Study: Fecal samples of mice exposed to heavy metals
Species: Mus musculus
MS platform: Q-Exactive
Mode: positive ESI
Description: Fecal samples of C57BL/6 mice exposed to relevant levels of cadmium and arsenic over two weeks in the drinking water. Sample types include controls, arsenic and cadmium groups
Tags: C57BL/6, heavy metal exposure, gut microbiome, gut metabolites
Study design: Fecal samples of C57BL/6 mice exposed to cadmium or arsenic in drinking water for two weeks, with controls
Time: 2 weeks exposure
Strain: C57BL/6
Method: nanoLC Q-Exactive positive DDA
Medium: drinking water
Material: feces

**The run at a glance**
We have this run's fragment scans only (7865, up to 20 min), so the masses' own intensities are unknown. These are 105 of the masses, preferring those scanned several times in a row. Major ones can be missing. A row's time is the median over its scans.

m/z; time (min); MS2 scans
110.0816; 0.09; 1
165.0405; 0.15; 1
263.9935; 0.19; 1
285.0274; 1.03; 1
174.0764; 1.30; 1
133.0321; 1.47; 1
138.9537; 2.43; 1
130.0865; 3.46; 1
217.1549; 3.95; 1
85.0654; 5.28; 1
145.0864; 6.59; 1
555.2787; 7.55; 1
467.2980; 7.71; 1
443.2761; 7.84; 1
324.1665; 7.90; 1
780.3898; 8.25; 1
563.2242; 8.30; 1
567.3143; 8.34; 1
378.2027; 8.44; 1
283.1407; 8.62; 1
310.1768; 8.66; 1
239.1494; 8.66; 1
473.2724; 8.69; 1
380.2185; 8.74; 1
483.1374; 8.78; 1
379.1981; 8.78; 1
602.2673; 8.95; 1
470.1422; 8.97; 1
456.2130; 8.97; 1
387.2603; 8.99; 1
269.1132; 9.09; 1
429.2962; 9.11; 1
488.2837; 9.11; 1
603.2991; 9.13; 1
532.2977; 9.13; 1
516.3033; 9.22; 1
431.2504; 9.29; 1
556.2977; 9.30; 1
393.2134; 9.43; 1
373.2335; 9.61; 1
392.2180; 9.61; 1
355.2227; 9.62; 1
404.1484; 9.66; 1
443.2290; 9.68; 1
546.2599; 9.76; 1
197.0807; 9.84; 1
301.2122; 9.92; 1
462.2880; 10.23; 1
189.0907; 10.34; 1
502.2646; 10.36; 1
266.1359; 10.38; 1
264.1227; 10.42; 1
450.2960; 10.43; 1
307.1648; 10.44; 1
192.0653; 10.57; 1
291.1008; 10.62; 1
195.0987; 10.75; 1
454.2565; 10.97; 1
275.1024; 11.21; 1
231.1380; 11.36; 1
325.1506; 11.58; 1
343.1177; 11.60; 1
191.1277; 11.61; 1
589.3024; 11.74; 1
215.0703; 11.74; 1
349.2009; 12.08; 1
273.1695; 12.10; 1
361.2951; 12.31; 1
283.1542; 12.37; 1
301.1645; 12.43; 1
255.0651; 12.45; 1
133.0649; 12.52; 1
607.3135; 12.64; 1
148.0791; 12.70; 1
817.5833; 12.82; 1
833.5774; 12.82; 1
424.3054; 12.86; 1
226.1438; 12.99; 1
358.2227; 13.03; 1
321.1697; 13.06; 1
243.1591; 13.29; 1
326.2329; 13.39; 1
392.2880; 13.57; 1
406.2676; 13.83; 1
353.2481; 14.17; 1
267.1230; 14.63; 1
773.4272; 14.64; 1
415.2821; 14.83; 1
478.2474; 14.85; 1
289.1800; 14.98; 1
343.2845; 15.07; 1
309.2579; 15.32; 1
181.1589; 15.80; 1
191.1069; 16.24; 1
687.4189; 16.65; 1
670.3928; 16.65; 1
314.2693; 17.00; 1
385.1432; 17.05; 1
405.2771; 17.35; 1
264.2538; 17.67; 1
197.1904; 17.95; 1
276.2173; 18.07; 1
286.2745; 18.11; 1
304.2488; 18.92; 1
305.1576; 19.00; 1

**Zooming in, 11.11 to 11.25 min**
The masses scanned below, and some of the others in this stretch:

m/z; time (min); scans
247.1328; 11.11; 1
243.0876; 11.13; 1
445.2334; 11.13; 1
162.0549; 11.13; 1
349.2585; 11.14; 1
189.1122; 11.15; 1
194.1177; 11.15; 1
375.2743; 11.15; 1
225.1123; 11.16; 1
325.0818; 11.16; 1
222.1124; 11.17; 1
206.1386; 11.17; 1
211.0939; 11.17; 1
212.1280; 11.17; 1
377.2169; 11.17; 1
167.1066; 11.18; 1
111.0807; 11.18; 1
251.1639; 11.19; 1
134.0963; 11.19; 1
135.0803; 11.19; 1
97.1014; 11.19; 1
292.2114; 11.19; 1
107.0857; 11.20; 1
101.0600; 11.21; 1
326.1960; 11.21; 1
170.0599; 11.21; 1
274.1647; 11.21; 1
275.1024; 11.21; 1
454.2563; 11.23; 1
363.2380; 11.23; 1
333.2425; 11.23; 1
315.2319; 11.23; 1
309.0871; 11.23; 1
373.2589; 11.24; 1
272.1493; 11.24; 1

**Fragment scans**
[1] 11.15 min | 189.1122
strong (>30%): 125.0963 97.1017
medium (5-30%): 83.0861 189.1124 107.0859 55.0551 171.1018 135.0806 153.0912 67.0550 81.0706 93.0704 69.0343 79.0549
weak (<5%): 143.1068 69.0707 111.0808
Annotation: Neutral formula C9H16O4 ([M+H]+); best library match Azelaic acid, SMILES C(CCCCC(=O)O)CCC(=O)O.
Peak assignments: 55.0551 = C4H7+; 67.0550 = C5H7+; 69.0343 = C4H5O+; 69.0707 = C5H9+; 79.0549 = C6H7+; 81.0706 = C6H9+; 83.0861 = C6H11+; 93.0704 = C7H9+; 97.1017 = C7H13+ (C2H4O4 lost); 107.0859 = C8H11+; 111.0808 = C7H11O+ (C2H6O3 lost); 125.0963 = C8H13O+ (CH2O2 + H2O lost); 135.0806 = C9H11O+ (3 H2O lost); 143.1068 = C8H15O2+ (CH2O2 lost); 153.0912 = C9H13O2+ (2 H2O lost); 171.1018 = C9H15O3+ (H2O lost); 189.1124 = C9H17O4+ precursor

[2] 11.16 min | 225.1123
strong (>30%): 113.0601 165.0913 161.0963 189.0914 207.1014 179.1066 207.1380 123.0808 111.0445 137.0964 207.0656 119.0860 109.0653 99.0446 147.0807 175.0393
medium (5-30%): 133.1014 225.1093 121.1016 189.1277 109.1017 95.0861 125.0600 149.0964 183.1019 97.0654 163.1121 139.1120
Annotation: Ion formula C12H17O4+; adduct and structure open.
Peak assignments: 95.0861 = C7H11+; 97.0654 = C6H9O+; 99.0446 = C5H7O2+; 109.0653 = C7H9O+; 109.1017 = C8H13+; 111.0445 = C6H7O2+; 113.0601 = C6H9O2+; 119.0860 = C9H11+; 121.1016 = C9H13+; 123.0808 = C8H11O+; 125.0600 = C7H9O2+; 133.1014 = C10H13+ (C2H4O4 lost); 137.0964 = C9H13O+ (C3H4O3 lost); 139.1120 = C9H15O+ (C3H2O3 lost); 147.0807 = C10H11O+ (C2H6O3 lost); 149.0964 = C10H13O+ (C2H4O3 lost); 161.0963 = C11H13O+ (CH2O2 + H2O lost); 163.1121 = C11H15O+ (CH2O3 lost); 165.0913 = C10H13O2+ (C2H4O2 lost); 179.1066 = C11H15O2+ (CH2O2 lost); 183.1019 = C10H15O3+ (C2H2O lost); 189.0914 = C12H13O2+ (2 H2O lost); 207.1014 = C12H15O3+ (H2O lost)

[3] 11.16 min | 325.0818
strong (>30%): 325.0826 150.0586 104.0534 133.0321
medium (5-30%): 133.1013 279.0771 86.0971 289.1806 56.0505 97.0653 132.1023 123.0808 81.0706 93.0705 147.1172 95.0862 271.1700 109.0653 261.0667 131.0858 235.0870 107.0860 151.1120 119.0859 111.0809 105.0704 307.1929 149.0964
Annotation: Losses from the precursor: CH2O2 to 279.0771. Small ions: 133.1013 C10H13+, 119.0859 C9H11+, 111.0809 C7H11O+, 109.0653 C7H9O+, 107.0860 C8H11+, 105.0704 C8H9+, 97.0653 C6H9O+, 95.0862 C7H11+, 93.0705 C7H9+, 86.0971 C5H12N+, 81.0706 C6H9+, 56.0505 C3H6N+. Commonly read as 86.0971 (leucine or isoleucine immonium), though other structures fit. Formula candidates: C9H17N4O7S+ 0.27. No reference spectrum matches.

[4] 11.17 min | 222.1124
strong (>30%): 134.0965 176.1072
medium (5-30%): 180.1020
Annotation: Likely formula C12H15NO3 ([M+H]+, ion C12H16NO3+).
Peak assignments: 134.0965 = C9H12N+ (C3H4O3 lost); 176.1072 = C11H14NO+ (CH2O2 lost); 180.1020 = C10H14NO2+ (C2H2O lost)
Structure candidates for C12H15NO3 [M+H]+, most likely first: 2-acetamido-3-(4-methylphenyl)propanoic acid, CC(=O)NC(Cc1ccc(C)cc1)C(=O)O 0.13; other 0.87

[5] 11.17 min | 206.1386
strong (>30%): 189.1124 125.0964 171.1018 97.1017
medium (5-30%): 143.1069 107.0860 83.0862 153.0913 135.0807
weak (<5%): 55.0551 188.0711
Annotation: Appears at about the same time as scan 1, and together they fit one molecule, C9H16O4, as [M+H]+ there and [M+NH4]+ here. That would make the ion C9H20NO4+.
Peak assignments: 55.0551 = C4H7+; 83.0862 = C6H11+; 97.1017 = C7H13+; 107.0860 = C8H11+; 125.0964 = C8H13O+; 135.0807 = C9H11O+; 143.1069 = C8H15O2+ (CH5NO2 lost); 153.0913 = C9H13O2+ (2 H2O + NH3 lost); 171.1018 = C9H15O3+ (H2O + NH3 lost); 189.1124 = C9H17O4+ (NH3 lost)
Structure candidates for C9H16O4 [M+NH4]+, most likely first: Azelaic acid, O=C(O)CCCCCCCC(=O)O 0.28; other 0.72

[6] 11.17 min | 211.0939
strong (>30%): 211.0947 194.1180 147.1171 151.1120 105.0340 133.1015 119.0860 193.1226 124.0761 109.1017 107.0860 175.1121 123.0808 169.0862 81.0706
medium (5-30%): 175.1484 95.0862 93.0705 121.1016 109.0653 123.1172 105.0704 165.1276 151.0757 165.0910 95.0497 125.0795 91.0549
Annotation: Appears at about the same time as scan 1, and together they fit one molecule, C9H16O4, as [M+H]+ there and [M+Na]+ here. That would make the ion C9H16NaO4+.
Peak assignments: 81.0706 = C6H9+; 91.0549 = C7H7+; 93.0705 = C7H9+; 95.0497 = C6H7O+; 95.0862 = C7H11+; 105.0340 = C7H5O+; 105.0704 = C8H9+; 107.0860 = C8H11+; 109.0653 = C7H9O+; 109.1017 = C8H13+; 119.0860 = C9H11+; 123.0808 = C8H11O+; 151.0757 = C9H11O2+; 169.0862 = C9H13O3+; 211.0947 = C9H16NaO4+ precursor

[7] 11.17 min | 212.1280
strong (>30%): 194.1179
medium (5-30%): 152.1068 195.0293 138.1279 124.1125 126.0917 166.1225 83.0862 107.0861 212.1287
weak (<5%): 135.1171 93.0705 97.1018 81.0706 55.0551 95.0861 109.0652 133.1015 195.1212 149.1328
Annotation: Likely formula C11H17NO3 ([M+H]+, ion C11H18NO3+).
Peak assignments: 81.0706 = C6H9+; 83.0862 = C6H11+; 93.0705 = C7H9+; 97.1018 = C7H13+; 107.0861 = C8H11+; 124.1125 = C8H14N+ (C3H4O3 lost); 126.0917 = C7H12NO+ (C4H6O2 lost); 135.1171 = C10H15+ (CH3NO3 lost); 138.1279 = C9H16N+ (C2H2O3 lost); 152.1068 = C9H14NO+ (C2H4O2 lost); 166.1225 = C10H16NO+ (CH2O2 lost); 194.1179 = C11H16NO2+ (H2O lost); 212.1287 = C11H18NO3+ precursor

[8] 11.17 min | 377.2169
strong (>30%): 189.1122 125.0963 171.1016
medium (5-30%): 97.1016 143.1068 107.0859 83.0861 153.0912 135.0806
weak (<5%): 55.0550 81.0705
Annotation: Elutes with scan 1, and together they fit one molecule, C9H16O4, as [M+H]+ there and [2M+H]+ here. That would make the ion C18H33O8+.
Peak assignments: 55.0550 = C4H7+; 83.0861 = C6H11+; 97.1016 = C7H13+; 107.0859 = C8H11+; 125.0963 = C8H13O+; 135.0806 = C9H11O+; 143.1068 = C8H15O2+; 153.0912 = C9H13O2+; 171.1016 = C9H15O3+; 189.1122 = C9H17O4+

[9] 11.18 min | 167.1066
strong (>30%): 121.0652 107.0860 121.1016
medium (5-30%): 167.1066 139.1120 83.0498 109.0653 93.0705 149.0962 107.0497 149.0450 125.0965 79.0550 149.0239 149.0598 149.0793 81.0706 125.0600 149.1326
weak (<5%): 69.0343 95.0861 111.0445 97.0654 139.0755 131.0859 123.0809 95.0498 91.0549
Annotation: Ion formula C10H15O2+; adduct and structure open.
Peak assignments: 69.0343 = C4H5O+ (C6H10O lost); 79.0550 = C6H7+ (C4H8O2 lost); 81.0706 = C6H9+ (C4H6O2 lost); 83.0498 = C5H7O+ (C5H8O lost); 91.0549 = C7H7+ (C3H8O2 lost); 93.0705 = C7H9+ (C3H6O2 lost); 95.0498 = C6H7O+ (C4H8O lost); 95.0861 = C7H11+ (C3H4O2 lost); 97.0654 = C6H9O+ (C4H6O lost); 107.0497 = C7H7O+ (C3H8O lost); 107.0860 = C8H11+ (C2H4O2 lost); 109.0653 = C7H9O+ (C3H6O lost); 111.0445 = C6H7O2+ (C4H8 lost); 121.0652 = C8H9O+ (C2H6O lost); 121.1016 = C9H13+ (CH2O2 lost); 123.0809 = C8H11O+ (C2H4O lost); 125.0600 = C7H9O2+ (C3H6 lost); 125.0965 = C8H13O+ (C2H2O lost); 131.0859 = C10H11+ (2 H2O lost); 139.0755 = C8H11O2+ (C2H4 lost); 139.1120 = C9H15O+ (CO lost); 149.0962 = C10H13O+ (H2O lost); 167.1066 = C10H15O2+ precursor

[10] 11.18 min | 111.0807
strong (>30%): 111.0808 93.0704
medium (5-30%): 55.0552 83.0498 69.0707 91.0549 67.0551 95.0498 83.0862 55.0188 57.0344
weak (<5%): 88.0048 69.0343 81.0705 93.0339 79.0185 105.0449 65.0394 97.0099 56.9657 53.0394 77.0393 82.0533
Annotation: Ion formula C7H11O+; adduct and structure open.
Peak assignments: 53.0394 = C4H5+ (C3H6O lost); 55.0188 = C3H3O+ (C4H8 lost); 55.0552 = C4H7+ (C3H4O lost); 57.0344 = C3H5O+ (C4H6 lost); 65.0394 = C5H5+ (C2H6O lost); 67.0551 = C5H7+ (C2H4O lost); 69.0343 = C4H5O+ (C3H6 lost); 69.0707 = C5H9+ (C2H2O lost); 77.0393 = C6H5+; 81.0705 = C6H9+ (CH2O lost); 83.0498 = C5H7O+ (C2H4 lost); 83.0862 = C6H11+ (CO lost); 93.0704 = C7H9+ (H2O lost); 95.0498 = C6H7O+ (CH4 lost); 111.0808 = C7H11O+ precursor

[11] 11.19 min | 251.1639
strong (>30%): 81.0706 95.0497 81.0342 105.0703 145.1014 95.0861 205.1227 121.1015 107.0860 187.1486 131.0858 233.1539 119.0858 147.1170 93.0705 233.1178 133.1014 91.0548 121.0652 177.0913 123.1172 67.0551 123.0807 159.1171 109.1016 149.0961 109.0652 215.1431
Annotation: Ion formula C15H23O3+; adduct and structure open.
Peak assignments: 67.0551 = C5H7+; 81.0342 = C5H5O+; 81.0706 = C6H9+; 91.0548 = C7H7+; 93.0705 = C7H9+; 95.0497 = C6H7O+; 95.0861 = C7H11+; 105.0703 = C8H9+; 107.0860 = C8H11+; 109.0652 = C7H9O+; 109.1016 = C8H13+; 119.0858 = C9H11+; 121.0652 = C8H9O+; 121.1015 = C9H13+; 123.0807 = C8H11O+; 123.1172 = C9H15+; 131.0858 = C10H11+; 133.1014 = C10H13+; 145.1014 = C11H13+; 147.1170 = C11H15+; 149.0961 = C10H13O+; 159.1171 = C12H15+ (C3H8O3 lost); 177.0913 = C11H13O2+ (C4H10O lost); 187.1486 = C14H19+ (CH2O2 + H2O lost); 205.1227 = C13H17O2+ (C2H6O lost); 215.1431 = C15H19O+ (2 H2O lost); 233.1539 = C15H21O2+ (H2O lost)
Structure candidates for C15H22O3 [M+H]+, most likely first: 11-(furan-2-yl)undec-9-enoic acid, O=C(O)CCCCCCCC=CCc1ccco1 0.14; other 0.86

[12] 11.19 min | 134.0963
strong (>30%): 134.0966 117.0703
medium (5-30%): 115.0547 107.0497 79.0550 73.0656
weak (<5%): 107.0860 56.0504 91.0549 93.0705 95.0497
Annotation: Ion formula C9H12N+; adduct and structure open.
Peak assignments: 56.0504 = C3H6N+ (C6H6 lost); 79.0550 = C6H7+ (C3H5N lost); 91.0549 = C7H7+ (C2H5N lost); 93.0705 = C7H9+ (C2H3N lost); 107.0860 = C8H11+ (HCN lost); 117.0703 = C9H9+ (NH3 lost); 134.0966 = C9H12N+ precursor

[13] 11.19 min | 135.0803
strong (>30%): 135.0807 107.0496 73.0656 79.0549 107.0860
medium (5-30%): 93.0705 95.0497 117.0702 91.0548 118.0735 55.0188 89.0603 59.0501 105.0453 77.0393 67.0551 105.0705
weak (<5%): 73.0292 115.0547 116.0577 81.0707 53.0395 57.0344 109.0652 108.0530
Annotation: Ion formula C9H11O+; adduct and structure open.
Peak assignments: 53.0395 = C4H5+ (C5H6O lost); 55.0188 = C3H3O+ (C6H8 lost); 57.0344 = C3H5O+ (C6H6 lost); 59.0501 = C3H7O+ (C6H4 lost); 67.0551 = C5H7+ (C4H4O lost); 77.0393 = C6H5+ (C3H6O lost); 79.0549 = C6H7+ (C3H4O lost); 81.0707 = C6H9+ (C3H2O lost); 91.0548 = C7H7+ (C2H4O lost); 93.0705 = C7H9+ (C2H2O lost); 95.0497 = C6H7O+ (C3H4 lost); 105.0705 = C8H9+ (CH2O lost); 107.0496 = C7H7O+ (C2H4 lost); 107.0860 = C8H11+ (CO lost); 117.0702 = C9H9+ (H2O lost); 135.0807 = C9H11O+ precursor

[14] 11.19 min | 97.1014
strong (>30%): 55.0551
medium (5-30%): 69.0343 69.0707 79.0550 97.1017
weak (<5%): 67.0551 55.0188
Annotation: Ion formula C7H13+; adduct and structure open. This scan alone may not settle the call.
Peak assignments: 55.0551 = C4H7+ (C3H6 lost); 69.0707 = C5H9+ (C2H4 lost); 97.1017 = C7H13+ precursor

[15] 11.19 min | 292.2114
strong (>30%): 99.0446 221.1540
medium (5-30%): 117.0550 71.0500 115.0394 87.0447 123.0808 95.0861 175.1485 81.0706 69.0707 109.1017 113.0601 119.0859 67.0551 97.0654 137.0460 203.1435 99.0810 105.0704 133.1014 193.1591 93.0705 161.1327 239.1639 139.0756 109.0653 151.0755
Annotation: Tentatively the lipid FA 14:1;O3 (C14H26O5, [M+NH4]+).
Peak assignments: 67.0551 = C5H7+; 69.0707 = C5H9+; 71.0500 = C4H7O+; 81.0706 = C6H9+; 87.0447 = C4H7O2+; 93.0705 = C7H9+; 95.0861 = C7H11+; 97.0654 = C6H9O+; 99.0446 = C5H7O2+; 99.0810 = C6H11O+; 105.0704 = C8H9+; 109.0653 = C7H9O+; 109.1017 = C8H13+; 113.0601 = C6H9O2+; 115.0394 = C5H7O3+; 117.0550 = C5H9O3+; 119.0859 = C9H11+; 123.0808 = C8H11O+; 133.1014 = C10H13+; 139.0756 = C8H11O2+; 151.0755 = C9H11O2+; 161.1327 = C12H17+; 175.1485 = C13H19+; 193.1591 = C13H21O+; 203.1435 = C14H19O+; 221.1540 = C14H21O2+; 239.1639 = C14H23O3+ (2 H2O + NH3 lost)

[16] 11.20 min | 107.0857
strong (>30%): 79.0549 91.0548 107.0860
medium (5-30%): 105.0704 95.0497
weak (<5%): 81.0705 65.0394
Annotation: Tentative composition C8H11+.
Peak assignments: 79.0549 = C6H7+ (C2H4 lost); 91.0548 = C7H7+ (CH4 lost); 107.0860 = C8H11+ precursor

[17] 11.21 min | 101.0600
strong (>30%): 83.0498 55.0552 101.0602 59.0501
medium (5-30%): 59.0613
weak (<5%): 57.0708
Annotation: Ion formula C5H9O2+; adduct and structure open. Class: Lactones.
Peak assignments: 55.0552 = C4H7+ (CH2O2 lost); 59.0501 = C3H7O+ (C2H2O lost); 83.0498 = C5H7O+ (H2O lost); 101.0602 = C5H9O2+ precursor

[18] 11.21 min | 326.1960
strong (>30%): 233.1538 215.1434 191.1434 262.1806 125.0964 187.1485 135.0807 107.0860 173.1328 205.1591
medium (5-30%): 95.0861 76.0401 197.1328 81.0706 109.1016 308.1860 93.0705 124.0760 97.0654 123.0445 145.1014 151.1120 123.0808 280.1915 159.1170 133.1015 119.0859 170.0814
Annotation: Ion formula C17H28NO5+; adduct and structure open.
Peak assignments: 76.0401 = C2H6NO2+; 81.0706 = C6H9+; 93.0705 = C7H9+; 95.0861 = C7H11+; 97.0654 = C6H9O+; 107.0860 = C8H11+; 109.1016 = C8H13+; 119.0859 = C9H11+; 123.0445 = C7H7O2+; 123.0808 = C8H11O+; 124.0760 = C7H10NO+; 125.0964 = C8H13O+; 133.1015 = C10H13+; 135.0807 = C9H11O+; 145.1014 = C11H13+; 151.1120 = C10H15O+; 159.1170 = C12H15+; 170.0814 = C8H12NO3+; 173.1328 = C13H17+; 187.1485 = C14H19+; 191.1434 = C13H19O+; 197.1328 = C15H17+; 205.1591 = C14H21O+; 215.1434 = C15H19O+; 233.1538 = C15H21O2+ (C2H7NO3 lost); 262.1806 = C16H24NO2+ (CH2O2 + H2O lost); 280.1915 = C16H26NO3+ (CH2O2 lost); 308.1860 = C17H26NO4+ (H2O lost)

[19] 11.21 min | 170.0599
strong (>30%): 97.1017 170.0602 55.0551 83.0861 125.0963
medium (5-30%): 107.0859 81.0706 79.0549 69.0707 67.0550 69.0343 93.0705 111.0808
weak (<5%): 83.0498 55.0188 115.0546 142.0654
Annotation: Tentative composition C11H8NO+. The call may need more than this one scan. Much of the strong signal is not assigned to this ion.

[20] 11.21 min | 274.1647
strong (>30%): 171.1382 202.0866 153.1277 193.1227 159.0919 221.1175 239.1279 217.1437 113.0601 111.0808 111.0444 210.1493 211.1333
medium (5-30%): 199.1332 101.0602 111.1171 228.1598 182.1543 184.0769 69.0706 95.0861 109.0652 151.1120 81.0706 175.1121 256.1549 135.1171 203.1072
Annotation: Tentative composition C13H24NO5+.
Peak assignments: 69.0706 = C5H9+; 81.0706 = C6H9+; 95.0861 = C7H11+; 101.0602 = C5H9O2+; 109.0652 = C7H9O+; 111.0444 = C6H7O2+; 111.0808 = C7H11O+; 111.1171 = C8H15+; 113.0601 = C6H9O2+; 135.1171 = C10H15+; 151.1120 = C10H15O+; 153.1277 = C10H17O+; 171.1382 = C10H19O2+; 175.1121 = C12H15O+; 182.1543 = C11H20NO+ (C2H4O4 lost); 193.1227 = C12H17O2+; 199.1332 = C11H19O3+ (C2H5NO2 lost); 203.1072 = C13H15O2+; 210.1493 = C12H20NO2+ (CH2O2 + H2O lost); 211.1333 = C12H19O3+ (CH5NO2 lost); 217.1437 = C11H21O4+ (C2H3NO lost); 221.1175 = C13H17O3+ (2 H2O + NH3 lost); 228.1598 = C12H22NO3+ (CH2O2 lost); 239.1279 = C13H19O4+ (H2O + NH3 lost); 256.1549 = C13H22NO4+ (H2O lost)

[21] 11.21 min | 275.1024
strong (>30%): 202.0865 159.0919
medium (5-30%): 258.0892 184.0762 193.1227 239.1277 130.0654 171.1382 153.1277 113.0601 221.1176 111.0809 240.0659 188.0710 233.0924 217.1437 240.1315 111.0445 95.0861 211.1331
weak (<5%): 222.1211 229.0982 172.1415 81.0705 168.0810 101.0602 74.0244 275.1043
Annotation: Tentative composition C14H15N2O4+.
Peak assignments: 74.0244 = C2H4NO2+; 81.0705 = C6H9+; 95.0861 = C7H11+; 101.0602 = C5H9O2+; 111.0445 = C6H7O2+; 111.0809 = C7H11O+; 113.0601 = C6H9O2+; 130.0654 = C9H8N+; 159.0919 = C10H11N2+; 168.0810 = C12H10N+; 184.0762 = C12H10NO+ (C2H5NO3 lost); 188.0710 = C11H10NO2+ (C3H5NO2 lost); 202.0865 = C12H12NO2+ (C2H3NO2 lost); 229.0982 = C13H13N2O2+ (CH2O2 lost); 233.0924 = C12H13N2O3+ (C2H2O lost); 240.0659 = C14H10NO3+ (H2O + NH3 lost); 275.1043 = C14H15N2O4+ precursor

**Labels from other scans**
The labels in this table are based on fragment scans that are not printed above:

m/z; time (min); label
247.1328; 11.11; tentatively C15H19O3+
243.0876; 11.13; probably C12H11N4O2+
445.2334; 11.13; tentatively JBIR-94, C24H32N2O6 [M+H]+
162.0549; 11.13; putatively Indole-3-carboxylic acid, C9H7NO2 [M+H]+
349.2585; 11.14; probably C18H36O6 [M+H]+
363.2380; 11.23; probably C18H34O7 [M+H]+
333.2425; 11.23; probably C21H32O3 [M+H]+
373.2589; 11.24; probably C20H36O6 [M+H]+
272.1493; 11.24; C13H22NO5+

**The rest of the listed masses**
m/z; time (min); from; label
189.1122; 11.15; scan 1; putatively Azelaic acid, C9H16O4 [M+H]+
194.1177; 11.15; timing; probably [M+H-H2O]+ of the molecule that gives 212.1280 (C11H17NO3)
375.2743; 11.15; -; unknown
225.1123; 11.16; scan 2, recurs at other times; C12H17O4+ (perhaps background, or a peak's tail)
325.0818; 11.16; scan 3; unknown
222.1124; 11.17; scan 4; probably C12H15NO3 [M+H]+
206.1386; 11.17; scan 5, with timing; probably [M+NH4]+ of the molecule that gives 189.1122 (putatively Azelaic acid)
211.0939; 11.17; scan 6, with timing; probably [M+Na]+ of the molecule that gives 189.1122 (putatively Azelaic acid)
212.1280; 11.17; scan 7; probably C11H17NO3 [M+H]+
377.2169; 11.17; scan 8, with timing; probably [2M+H]+ of the molecule that gives 189.1122 (putatively Azelaic acid)
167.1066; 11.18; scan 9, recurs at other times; C10H15O2+ (perhaps background, or a peak's tail)
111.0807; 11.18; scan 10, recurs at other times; C7H11O+ (perhaps background, or a peak's tail)
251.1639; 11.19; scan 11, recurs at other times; C15H23O3+ (perhaps background, or a peak's tail)
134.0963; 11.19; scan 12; C9H12N+
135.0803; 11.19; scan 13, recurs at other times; C9H11O+ (perhaps background, or a peak's tail)
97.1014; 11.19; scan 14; probably C7H13+
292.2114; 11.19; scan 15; tentatively FA 14:1;O3, C14H26O5 [M+NH4]+
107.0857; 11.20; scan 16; tentatively C8H11+
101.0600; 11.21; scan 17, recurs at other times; C5H9O2+ (perhaps background, or a peak's tail)
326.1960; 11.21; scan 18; C17H28NO5+
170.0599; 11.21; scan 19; tentatively C11H8NO+ (the spectrum may be mixed)
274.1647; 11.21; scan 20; tentatively C13H24NO5+
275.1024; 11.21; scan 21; tentatively C14H15N2O4+
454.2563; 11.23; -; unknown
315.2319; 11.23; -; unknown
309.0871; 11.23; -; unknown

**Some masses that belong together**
- At 11.15 min, 4 masses probably come from one molecule, putatively Azelaic acid (C9H16O4): 189.1122 [M+H]+, 211.0939 [M+Na]+, 206.1386 [M+NH4]+ and 377.2169 [2M+H]+.
- At 11.17 min, 2 masses probably come from one molecule, C11H17NO3: 212.1280 [M+H]+ and 194.1177 [M+H-H2O]+.